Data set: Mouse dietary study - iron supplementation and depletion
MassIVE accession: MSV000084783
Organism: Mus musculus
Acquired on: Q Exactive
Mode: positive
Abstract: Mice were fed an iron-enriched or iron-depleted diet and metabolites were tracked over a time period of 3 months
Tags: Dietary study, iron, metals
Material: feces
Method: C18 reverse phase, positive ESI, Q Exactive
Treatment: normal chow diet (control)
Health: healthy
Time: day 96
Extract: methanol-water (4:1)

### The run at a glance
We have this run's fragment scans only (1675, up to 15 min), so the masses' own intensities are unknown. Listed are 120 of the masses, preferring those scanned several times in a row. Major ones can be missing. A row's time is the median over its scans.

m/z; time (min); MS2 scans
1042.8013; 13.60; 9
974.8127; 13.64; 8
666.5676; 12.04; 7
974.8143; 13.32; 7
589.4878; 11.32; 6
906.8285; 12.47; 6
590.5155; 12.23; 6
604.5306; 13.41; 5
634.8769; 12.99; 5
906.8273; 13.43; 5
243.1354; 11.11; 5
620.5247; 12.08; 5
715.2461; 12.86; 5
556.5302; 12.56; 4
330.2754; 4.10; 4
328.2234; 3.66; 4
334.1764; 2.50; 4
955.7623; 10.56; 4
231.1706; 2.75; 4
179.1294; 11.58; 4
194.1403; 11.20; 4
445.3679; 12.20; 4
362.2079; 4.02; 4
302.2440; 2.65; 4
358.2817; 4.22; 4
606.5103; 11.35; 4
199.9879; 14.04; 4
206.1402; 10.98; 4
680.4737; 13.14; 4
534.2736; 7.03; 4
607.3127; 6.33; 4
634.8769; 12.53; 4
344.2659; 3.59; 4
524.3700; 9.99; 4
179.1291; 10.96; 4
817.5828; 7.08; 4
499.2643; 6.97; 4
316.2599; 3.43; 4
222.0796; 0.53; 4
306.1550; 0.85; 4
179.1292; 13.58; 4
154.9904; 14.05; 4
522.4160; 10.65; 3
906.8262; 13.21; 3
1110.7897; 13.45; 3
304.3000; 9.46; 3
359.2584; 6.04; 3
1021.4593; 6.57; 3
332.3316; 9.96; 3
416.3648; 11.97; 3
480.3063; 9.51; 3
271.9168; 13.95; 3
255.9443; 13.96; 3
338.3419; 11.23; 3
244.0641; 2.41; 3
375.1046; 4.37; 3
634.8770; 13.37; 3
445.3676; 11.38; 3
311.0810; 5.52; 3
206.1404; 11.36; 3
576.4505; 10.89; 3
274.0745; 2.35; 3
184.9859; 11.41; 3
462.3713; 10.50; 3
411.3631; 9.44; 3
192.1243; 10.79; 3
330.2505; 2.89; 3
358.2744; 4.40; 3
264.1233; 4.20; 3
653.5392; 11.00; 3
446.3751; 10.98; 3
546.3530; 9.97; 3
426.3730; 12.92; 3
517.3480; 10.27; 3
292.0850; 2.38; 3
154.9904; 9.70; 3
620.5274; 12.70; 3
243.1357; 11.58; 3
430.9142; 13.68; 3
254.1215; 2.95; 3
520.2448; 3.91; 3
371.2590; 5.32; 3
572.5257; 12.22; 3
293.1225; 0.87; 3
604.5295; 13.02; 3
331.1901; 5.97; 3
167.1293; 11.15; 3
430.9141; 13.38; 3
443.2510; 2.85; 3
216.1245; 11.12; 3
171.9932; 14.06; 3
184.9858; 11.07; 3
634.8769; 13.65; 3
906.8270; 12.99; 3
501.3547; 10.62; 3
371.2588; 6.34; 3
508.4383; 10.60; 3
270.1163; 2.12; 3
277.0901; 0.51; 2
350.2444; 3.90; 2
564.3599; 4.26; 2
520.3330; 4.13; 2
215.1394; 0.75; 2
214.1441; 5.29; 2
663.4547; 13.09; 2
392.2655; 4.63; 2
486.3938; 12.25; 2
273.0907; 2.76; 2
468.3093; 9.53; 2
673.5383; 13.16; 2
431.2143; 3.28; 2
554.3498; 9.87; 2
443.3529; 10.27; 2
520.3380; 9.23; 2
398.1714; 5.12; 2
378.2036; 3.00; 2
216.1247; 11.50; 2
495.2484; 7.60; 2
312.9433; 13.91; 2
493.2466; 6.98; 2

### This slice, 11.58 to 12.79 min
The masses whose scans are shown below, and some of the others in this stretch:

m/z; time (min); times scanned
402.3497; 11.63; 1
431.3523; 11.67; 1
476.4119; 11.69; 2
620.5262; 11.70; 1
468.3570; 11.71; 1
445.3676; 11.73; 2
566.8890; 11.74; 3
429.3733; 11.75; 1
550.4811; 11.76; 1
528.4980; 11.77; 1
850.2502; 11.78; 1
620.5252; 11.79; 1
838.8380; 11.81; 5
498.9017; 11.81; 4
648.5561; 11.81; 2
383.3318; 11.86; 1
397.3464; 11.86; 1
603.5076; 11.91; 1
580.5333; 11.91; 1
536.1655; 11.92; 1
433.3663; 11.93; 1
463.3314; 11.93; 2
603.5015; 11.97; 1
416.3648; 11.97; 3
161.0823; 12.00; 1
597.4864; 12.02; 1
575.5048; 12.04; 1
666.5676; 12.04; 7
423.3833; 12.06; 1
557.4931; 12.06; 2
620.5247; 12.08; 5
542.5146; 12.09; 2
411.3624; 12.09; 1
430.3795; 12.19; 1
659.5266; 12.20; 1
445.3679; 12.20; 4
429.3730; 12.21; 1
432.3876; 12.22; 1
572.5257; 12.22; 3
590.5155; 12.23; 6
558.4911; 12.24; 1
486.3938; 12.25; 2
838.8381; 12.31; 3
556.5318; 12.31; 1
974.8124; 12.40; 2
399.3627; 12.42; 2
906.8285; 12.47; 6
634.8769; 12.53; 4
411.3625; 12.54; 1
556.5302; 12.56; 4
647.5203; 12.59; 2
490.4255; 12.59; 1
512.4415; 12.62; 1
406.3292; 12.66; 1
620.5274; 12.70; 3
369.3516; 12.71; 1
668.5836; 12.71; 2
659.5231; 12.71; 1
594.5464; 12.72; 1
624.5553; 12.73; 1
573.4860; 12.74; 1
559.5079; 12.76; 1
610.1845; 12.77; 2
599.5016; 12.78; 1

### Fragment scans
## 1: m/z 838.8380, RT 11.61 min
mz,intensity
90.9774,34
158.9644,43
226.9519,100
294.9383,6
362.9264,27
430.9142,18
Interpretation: Reads as salt cluster ion. A better scan would help confirm this.

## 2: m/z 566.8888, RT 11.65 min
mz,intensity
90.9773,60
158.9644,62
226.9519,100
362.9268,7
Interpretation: Reads as salt cluster ion.

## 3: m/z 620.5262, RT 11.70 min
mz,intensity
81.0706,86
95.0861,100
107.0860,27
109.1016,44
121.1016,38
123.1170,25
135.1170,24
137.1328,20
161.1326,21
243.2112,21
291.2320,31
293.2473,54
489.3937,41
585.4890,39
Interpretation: Losses from the precursor: H2O + NH3 to 585.4890. Fragments: 293.2473 C19H33O2+, 109.1016 C8H13+, 95.0861 C7H11+, 81.0706 C6H9+. Tentative composition C38H70NO5+.

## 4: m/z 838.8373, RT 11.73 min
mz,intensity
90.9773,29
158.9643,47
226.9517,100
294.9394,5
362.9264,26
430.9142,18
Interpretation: Reads as salt cluster ion. A better scan would help confirm this.

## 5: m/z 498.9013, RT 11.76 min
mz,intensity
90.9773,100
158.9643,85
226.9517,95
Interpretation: Reads as salt cluster ion.

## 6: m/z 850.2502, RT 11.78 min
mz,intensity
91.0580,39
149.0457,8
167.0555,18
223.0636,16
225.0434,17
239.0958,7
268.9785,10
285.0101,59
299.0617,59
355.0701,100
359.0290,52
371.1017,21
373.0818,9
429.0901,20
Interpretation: Reads as siloxane background ion.

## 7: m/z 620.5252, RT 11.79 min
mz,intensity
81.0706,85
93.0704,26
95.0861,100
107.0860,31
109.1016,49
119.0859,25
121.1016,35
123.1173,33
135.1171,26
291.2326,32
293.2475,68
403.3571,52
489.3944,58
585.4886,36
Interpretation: Losses from the precursor: H2O + NH3 to 585.4886. Tentative composition C38H70NO5+.

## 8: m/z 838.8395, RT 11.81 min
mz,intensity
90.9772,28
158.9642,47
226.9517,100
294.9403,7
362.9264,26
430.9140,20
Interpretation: Reads as salt cluster ion. A better scan would help confirm this.

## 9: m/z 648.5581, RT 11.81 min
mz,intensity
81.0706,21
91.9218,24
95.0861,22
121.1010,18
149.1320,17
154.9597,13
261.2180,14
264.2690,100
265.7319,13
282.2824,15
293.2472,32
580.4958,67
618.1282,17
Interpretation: Losses from the precursor: C5H8 to 580.4958. Tentative composition C40H74NO5+.

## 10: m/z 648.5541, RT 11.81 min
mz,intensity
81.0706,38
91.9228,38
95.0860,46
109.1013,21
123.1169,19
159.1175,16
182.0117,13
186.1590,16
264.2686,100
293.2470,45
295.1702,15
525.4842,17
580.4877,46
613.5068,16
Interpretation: Tentative composition C40H74NO5+. A better scan would help confirm this.

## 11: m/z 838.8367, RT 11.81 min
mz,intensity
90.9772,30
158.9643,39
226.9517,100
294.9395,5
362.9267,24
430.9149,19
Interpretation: Reads as salt cluster ion. A better scan would help confirm this.

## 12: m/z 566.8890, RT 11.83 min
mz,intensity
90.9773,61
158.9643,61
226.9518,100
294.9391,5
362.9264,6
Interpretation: Reads as salt cluster ion.

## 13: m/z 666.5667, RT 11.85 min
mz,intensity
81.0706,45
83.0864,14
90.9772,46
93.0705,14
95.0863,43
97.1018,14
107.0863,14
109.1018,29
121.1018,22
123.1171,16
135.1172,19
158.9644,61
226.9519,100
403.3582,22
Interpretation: Tentative composition C40H76NO6+.

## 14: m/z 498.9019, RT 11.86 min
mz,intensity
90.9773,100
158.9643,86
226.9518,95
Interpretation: Reads as salt cluster ion.

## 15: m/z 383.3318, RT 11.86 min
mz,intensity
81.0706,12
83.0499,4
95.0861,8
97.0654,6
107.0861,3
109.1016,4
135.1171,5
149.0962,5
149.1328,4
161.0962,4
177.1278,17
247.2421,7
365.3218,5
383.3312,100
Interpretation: Losses from the precursor: H2O to 365.3218. [M+H]+ of C27H42O, probably CC(C)CCCC(C)C1CCC2C3=CC=C4CC(=O)CCC4(C)C3CCC21C. Class: Steroids and steroid derivatives.
Ranked candidates for C27H42O [M+H]+: CC(C)CCCC(C)C1CCC2C3=CC=C4CC(=O)CCC4(C)C3CCC21C, p=72% | other, p=28%

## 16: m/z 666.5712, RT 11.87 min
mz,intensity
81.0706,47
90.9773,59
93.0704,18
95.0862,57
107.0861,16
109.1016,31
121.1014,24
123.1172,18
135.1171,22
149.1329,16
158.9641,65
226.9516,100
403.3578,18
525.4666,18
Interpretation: Tentative composition C40H76NO6+.

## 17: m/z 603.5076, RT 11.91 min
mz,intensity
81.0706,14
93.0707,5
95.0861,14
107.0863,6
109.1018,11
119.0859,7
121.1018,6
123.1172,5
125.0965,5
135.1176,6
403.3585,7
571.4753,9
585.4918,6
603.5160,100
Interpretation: By mass alone: 135.1176 C10H15+, 119.0859 C9H11+, 109.1018 C8H13+, 95.0861 C7H11+, 81.0706 C6H9+. Ranked ion formulas (unconfirmed): C37H67N2O4+ 0.11. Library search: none.

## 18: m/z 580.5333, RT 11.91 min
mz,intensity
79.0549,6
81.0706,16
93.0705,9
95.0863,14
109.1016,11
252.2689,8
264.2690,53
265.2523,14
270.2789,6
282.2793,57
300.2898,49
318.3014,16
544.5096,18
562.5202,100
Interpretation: A weak lead: Cer 36:2;O3, C36H69NO4, [M+H]+.

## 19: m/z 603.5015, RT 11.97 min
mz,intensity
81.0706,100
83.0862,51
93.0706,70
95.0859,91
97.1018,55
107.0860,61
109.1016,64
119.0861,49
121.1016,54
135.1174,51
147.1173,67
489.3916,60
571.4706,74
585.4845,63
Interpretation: Tentative composition C38H67O5+. A better scan would help confirm this.

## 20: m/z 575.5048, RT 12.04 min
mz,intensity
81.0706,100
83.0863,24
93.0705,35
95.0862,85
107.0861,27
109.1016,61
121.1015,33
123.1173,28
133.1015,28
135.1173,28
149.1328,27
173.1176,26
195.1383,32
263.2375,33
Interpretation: Ion C37H67O4+, likely [M+H-H2O]+ of C37H68O5; structure open. Class: Glycerolipids.

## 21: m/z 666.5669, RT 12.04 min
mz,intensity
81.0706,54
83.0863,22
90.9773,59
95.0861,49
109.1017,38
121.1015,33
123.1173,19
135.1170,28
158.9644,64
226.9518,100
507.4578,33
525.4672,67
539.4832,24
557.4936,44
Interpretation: Assigned ions: 557.4936 C37H65O3+, 109.1017 C8H13+, 95.0861 C7H11+, 81.0706 C6H9+. Tentative composition C40H76NO6+.

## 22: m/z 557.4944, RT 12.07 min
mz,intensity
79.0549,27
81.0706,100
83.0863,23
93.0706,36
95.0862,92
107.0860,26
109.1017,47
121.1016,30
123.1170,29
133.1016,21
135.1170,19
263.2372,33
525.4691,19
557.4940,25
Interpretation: Appears at about the same time as scan 20, and the two masses fit one molecule, C37H68O5, as [M+H-H2O]+ there and [M+H-2H2O]+ here. So this ion is probably C37H65O3+.

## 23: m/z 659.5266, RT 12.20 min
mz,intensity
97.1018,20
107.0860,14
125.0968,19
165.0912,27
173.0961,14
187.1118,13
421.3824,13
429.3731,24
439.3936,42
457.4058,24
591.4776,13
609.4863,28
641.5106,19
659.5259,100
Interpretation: By mass alone: 125.0968 C8H13O+, 107.0860 C8H11+, 97.1018 C7H13+. Formula: undetermined. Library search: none.

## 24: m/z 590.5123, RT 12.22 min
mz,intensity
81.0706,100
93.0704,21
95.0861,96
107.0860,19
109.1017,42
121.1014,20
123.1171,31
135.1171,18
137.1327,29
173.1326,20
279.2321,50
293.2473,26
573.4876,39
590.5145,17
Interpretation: Losses from the precursor: NH3 to 573.4876. Ion C37H68NO4+, likely [M+NH4]+ of C37H64O4; structure open. Class: Fatty Acyls.
Ranked candidates for C37H64O4 [M+NH4]+: octadeca-9,12-dienoyloxymethyl octadeca-9,12-dienoate, CCCCCC=CCC=CCCCCCCCC(=O)OCOC(=O)CCCCCCCC=CCC=CCCCCC, p=6% | CCCCCC=CCC=CCCCCCCCC(=O)OC(C=CCC=CCCCCCC)CCCCCCC(=O)O, p=4% | other, p=90%

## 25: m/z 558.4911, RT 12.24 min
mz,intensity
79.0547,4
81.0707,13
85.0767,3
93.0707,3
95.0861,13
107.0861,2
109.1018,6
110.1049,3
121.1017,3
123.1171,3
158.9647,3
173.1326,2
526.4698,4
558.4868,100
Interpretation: By mass alone: 109.1018 C8H13+, 95.0861 C7H11+, 85.0767 C4H9N2+, 81.0707 C6H9+, 79.0547 C6H7+. Formula: undetermined. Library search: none.

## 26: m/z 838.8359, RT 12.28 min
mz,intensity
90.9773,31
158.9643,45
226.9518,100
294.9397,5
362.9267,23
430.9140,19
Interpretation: Reads as salt cluster ion. A better scan would help confirm this.

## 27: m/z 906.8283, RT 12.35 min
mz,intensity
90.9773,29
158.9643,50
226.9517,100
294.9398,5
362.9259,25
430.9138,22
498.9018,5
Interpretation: Reads as salt cluster ion. A better scan would help confirm this.

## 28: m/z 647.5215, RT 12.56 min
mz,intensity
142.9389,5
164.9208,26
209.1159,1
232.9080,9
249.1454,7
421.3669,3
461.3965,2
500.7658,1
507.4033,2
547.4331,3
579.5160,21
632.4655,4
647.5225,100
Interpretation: Reads as inorganic or metal-containing ion.

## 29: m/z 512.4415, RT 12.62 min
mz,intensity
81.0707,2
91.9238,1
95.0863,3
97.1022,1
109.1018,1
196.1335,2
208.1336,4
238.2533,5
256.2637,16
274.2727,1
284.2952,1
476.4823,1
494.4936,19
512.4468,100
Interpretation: By mass alone: 109.1018 C8H13+, 95.0863 C7H11+, 81.0707 C6H9+. Formula: undetermined. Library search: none.

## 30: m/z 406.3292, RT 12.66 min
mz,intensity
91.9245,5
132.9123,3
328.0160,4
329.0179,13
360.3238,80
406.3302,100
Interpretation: Losses from the precursor: CH2O2 to 360.3238. Composition C23H45NNaO3+; not identified further. A better scan would help confirm this.
Ranked candidates for C23H45NO3 [M+Na]+: Serinolamide A, CCCCCCCCCCCCCC=CCCC(=O)N(C)C(CO)COC, p=21% | 11-(dodecanoylamino)undecanoic acid, CCCCCCCCCCCC(=O)NCCCCCCCCCCC(=O)O, p=4% | other, p=75%

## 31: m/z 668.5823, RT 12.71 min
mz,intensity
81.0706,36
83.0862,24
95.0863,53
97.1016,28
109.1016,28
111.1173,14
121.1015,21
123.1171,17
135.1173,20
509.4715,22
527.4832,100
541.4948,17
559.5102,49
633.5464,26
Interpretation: Losses from the precursor: H2O + NH3 to 633.5464. Ion C40H78NO6+, likely [M+NH4]+ of C40H74O6; structure open.

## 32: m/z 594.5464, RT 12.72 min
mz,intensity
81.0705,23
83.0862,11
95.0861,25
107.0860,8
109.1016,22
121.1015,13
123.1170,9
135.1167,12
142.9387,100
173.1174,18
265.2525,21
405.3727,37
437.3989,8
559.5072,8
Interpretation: By mass alone: 135.1167 C10H15+, 121.1015 C9H13+, 109.1016 C8H13+, 95.0861 C7H11+, 81.0705 C6H9+. Formula: undetermined. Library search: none.

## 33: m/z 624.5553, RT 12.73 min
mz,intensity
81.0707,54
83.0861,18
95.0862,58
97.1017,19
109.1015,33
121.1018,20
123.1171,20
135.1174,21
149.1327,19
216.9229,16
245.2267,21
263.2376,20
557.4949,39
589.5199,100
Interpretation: Losses from the precursor: H2O + NH3 to 589.5199. Tentative composition C38H74NO5+.

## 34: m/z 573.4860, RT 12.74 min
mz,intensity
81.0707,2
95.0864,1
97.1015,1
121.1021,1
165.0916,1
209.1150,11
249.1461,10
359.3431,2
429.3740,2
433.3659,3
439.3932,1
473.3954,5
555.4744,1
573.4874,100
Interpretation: By mass alone: 121.1021 C9H13+, 97.1015 C7H13+, 95.0864 C7H11+, 81.0707 C6H9+. Formula: undetermined. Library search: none.

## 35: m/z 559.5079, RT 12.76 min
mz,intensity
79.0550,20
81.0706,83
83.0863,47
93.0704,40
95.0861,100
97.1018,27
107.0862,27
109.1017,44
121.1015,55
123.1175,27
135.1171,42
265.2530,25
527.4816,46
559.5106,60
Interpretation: Losses from the precursor: CH4O to 527.4816. Assigned product ions: 121.1015 C9H13+, 95.0861 C7H11+, 81.0706 C6H9+. Tentative composition C37H67O3+.

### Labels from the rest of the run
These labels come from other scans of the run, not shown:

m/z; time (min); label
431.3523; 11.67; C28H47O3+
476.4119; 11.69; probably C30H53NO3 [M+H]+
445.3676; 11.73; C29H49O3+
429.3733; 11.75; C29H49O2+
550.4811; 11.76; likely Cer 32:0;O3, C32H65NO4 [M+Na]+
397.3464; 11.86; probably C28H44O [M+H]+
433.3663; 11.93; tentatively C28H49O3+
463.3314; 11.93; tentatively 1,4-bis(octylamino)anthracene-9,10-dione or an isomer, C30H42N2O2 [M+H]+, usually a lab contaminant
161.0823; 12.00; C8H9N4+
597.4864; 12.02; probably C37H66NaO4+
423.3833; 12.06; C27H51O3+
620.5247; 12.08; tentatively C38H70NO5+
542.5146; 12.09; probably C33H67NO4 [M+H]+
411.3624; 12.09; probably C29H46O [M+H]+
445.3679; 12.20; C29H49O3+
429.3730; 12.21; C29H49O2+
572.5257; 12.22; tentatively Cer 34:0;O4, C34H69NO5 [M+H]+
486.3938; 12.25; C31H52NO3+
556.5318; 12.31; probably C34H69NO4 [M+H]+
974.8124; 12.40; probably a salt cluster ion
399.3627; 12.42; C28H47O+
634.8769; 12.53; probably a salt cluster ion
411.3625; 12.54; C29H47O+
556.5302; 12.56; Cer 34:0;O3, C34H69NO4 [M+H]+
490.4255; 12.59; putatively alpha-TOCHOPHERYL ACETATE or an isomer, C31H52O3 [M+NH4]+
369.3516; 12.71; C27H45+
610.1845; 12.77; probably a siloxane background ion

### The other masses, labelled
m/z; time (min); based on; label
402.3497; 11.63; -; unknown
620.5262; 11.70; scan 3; tentatively C38H70NO5+
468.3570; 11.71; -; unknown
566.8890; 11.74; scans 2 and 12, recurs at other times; probably a salt cluster ion (perhaps background, or a peak's tail)
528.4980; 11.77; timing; probably [M+H]+ of the molecule that gives 550.4811 (likely Cer 32:0;O3)
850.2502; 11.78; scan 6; probably a siloxane background ion
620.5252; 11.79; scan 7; tentatively C38H70NO5+
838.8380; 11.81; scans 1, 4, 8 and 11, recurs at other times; probably a salt cluster ion (perhaps background, or a peak's tail)
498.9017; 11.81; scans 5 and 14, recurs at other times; probably a salt cluster ion (perhaps background, or a peak's tail)
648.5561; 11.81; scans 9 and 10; tentatively C40H74NO5+
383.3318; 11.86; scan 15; likely CC(C)CCCC(C)C1CCC2C3=CC=C4CC(=O)CCC4(C)C3CCC21C, C27H42O [M+H]+
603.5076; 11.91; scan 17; unknown
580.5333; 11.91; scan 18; tentatively Cer 36:2;O3, C36H69NO4 [M+H]+
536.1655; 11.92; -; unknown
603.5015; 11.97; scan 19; tentatively C38H67O5+
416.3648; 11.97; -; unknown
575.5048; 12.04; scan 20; probably C37H68O5 [M+H-H2O]+
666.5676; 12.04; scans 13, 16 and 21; tentatively C40H76NO6+
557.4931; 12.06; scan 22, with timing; probably [M+H-2H2O]+ of the molecule that gives 575.5048 (C37H68O5)
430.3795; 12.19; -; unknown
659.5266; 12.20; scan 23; unknown
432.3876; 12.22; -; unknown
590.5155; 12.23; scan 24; probably C37H64O4 [M+NH4]+
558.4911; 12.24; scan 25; unknown
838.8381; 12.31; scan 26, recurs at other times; probably a salt cluster ion (perhaps background, or a peak's tail)
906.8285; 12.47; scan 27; probably a salt cluster ion
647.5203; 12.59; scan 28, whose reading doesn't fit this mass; unknown
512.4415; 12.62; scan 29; unknown
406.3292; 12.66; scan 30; probably C23H45NNaO3+
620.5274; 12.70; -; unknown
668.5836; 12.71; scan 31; probably C40H74O6 [M+NH4]+
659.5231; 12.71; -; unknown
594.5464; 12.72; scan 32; unknown
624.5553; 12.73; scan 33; tentatively C38H74NO5+
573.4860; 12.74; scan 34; unknown
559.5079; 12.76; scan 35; tentatively C37H67O3+
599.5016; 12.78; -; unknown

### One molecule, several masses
- At 11.76 min, 2 masses probably come from one molecule, likely Cer 32:0;O3 (C32H65NO4): 550.4811 [M+Na]+ and 528.4980 [M+H]+.
- At 12.04 min, 2 masses probably come from one molecule, C37H68O5: 575.5048 [M+H-H2O]+ and 557.4931 [M+H-2H2O]+.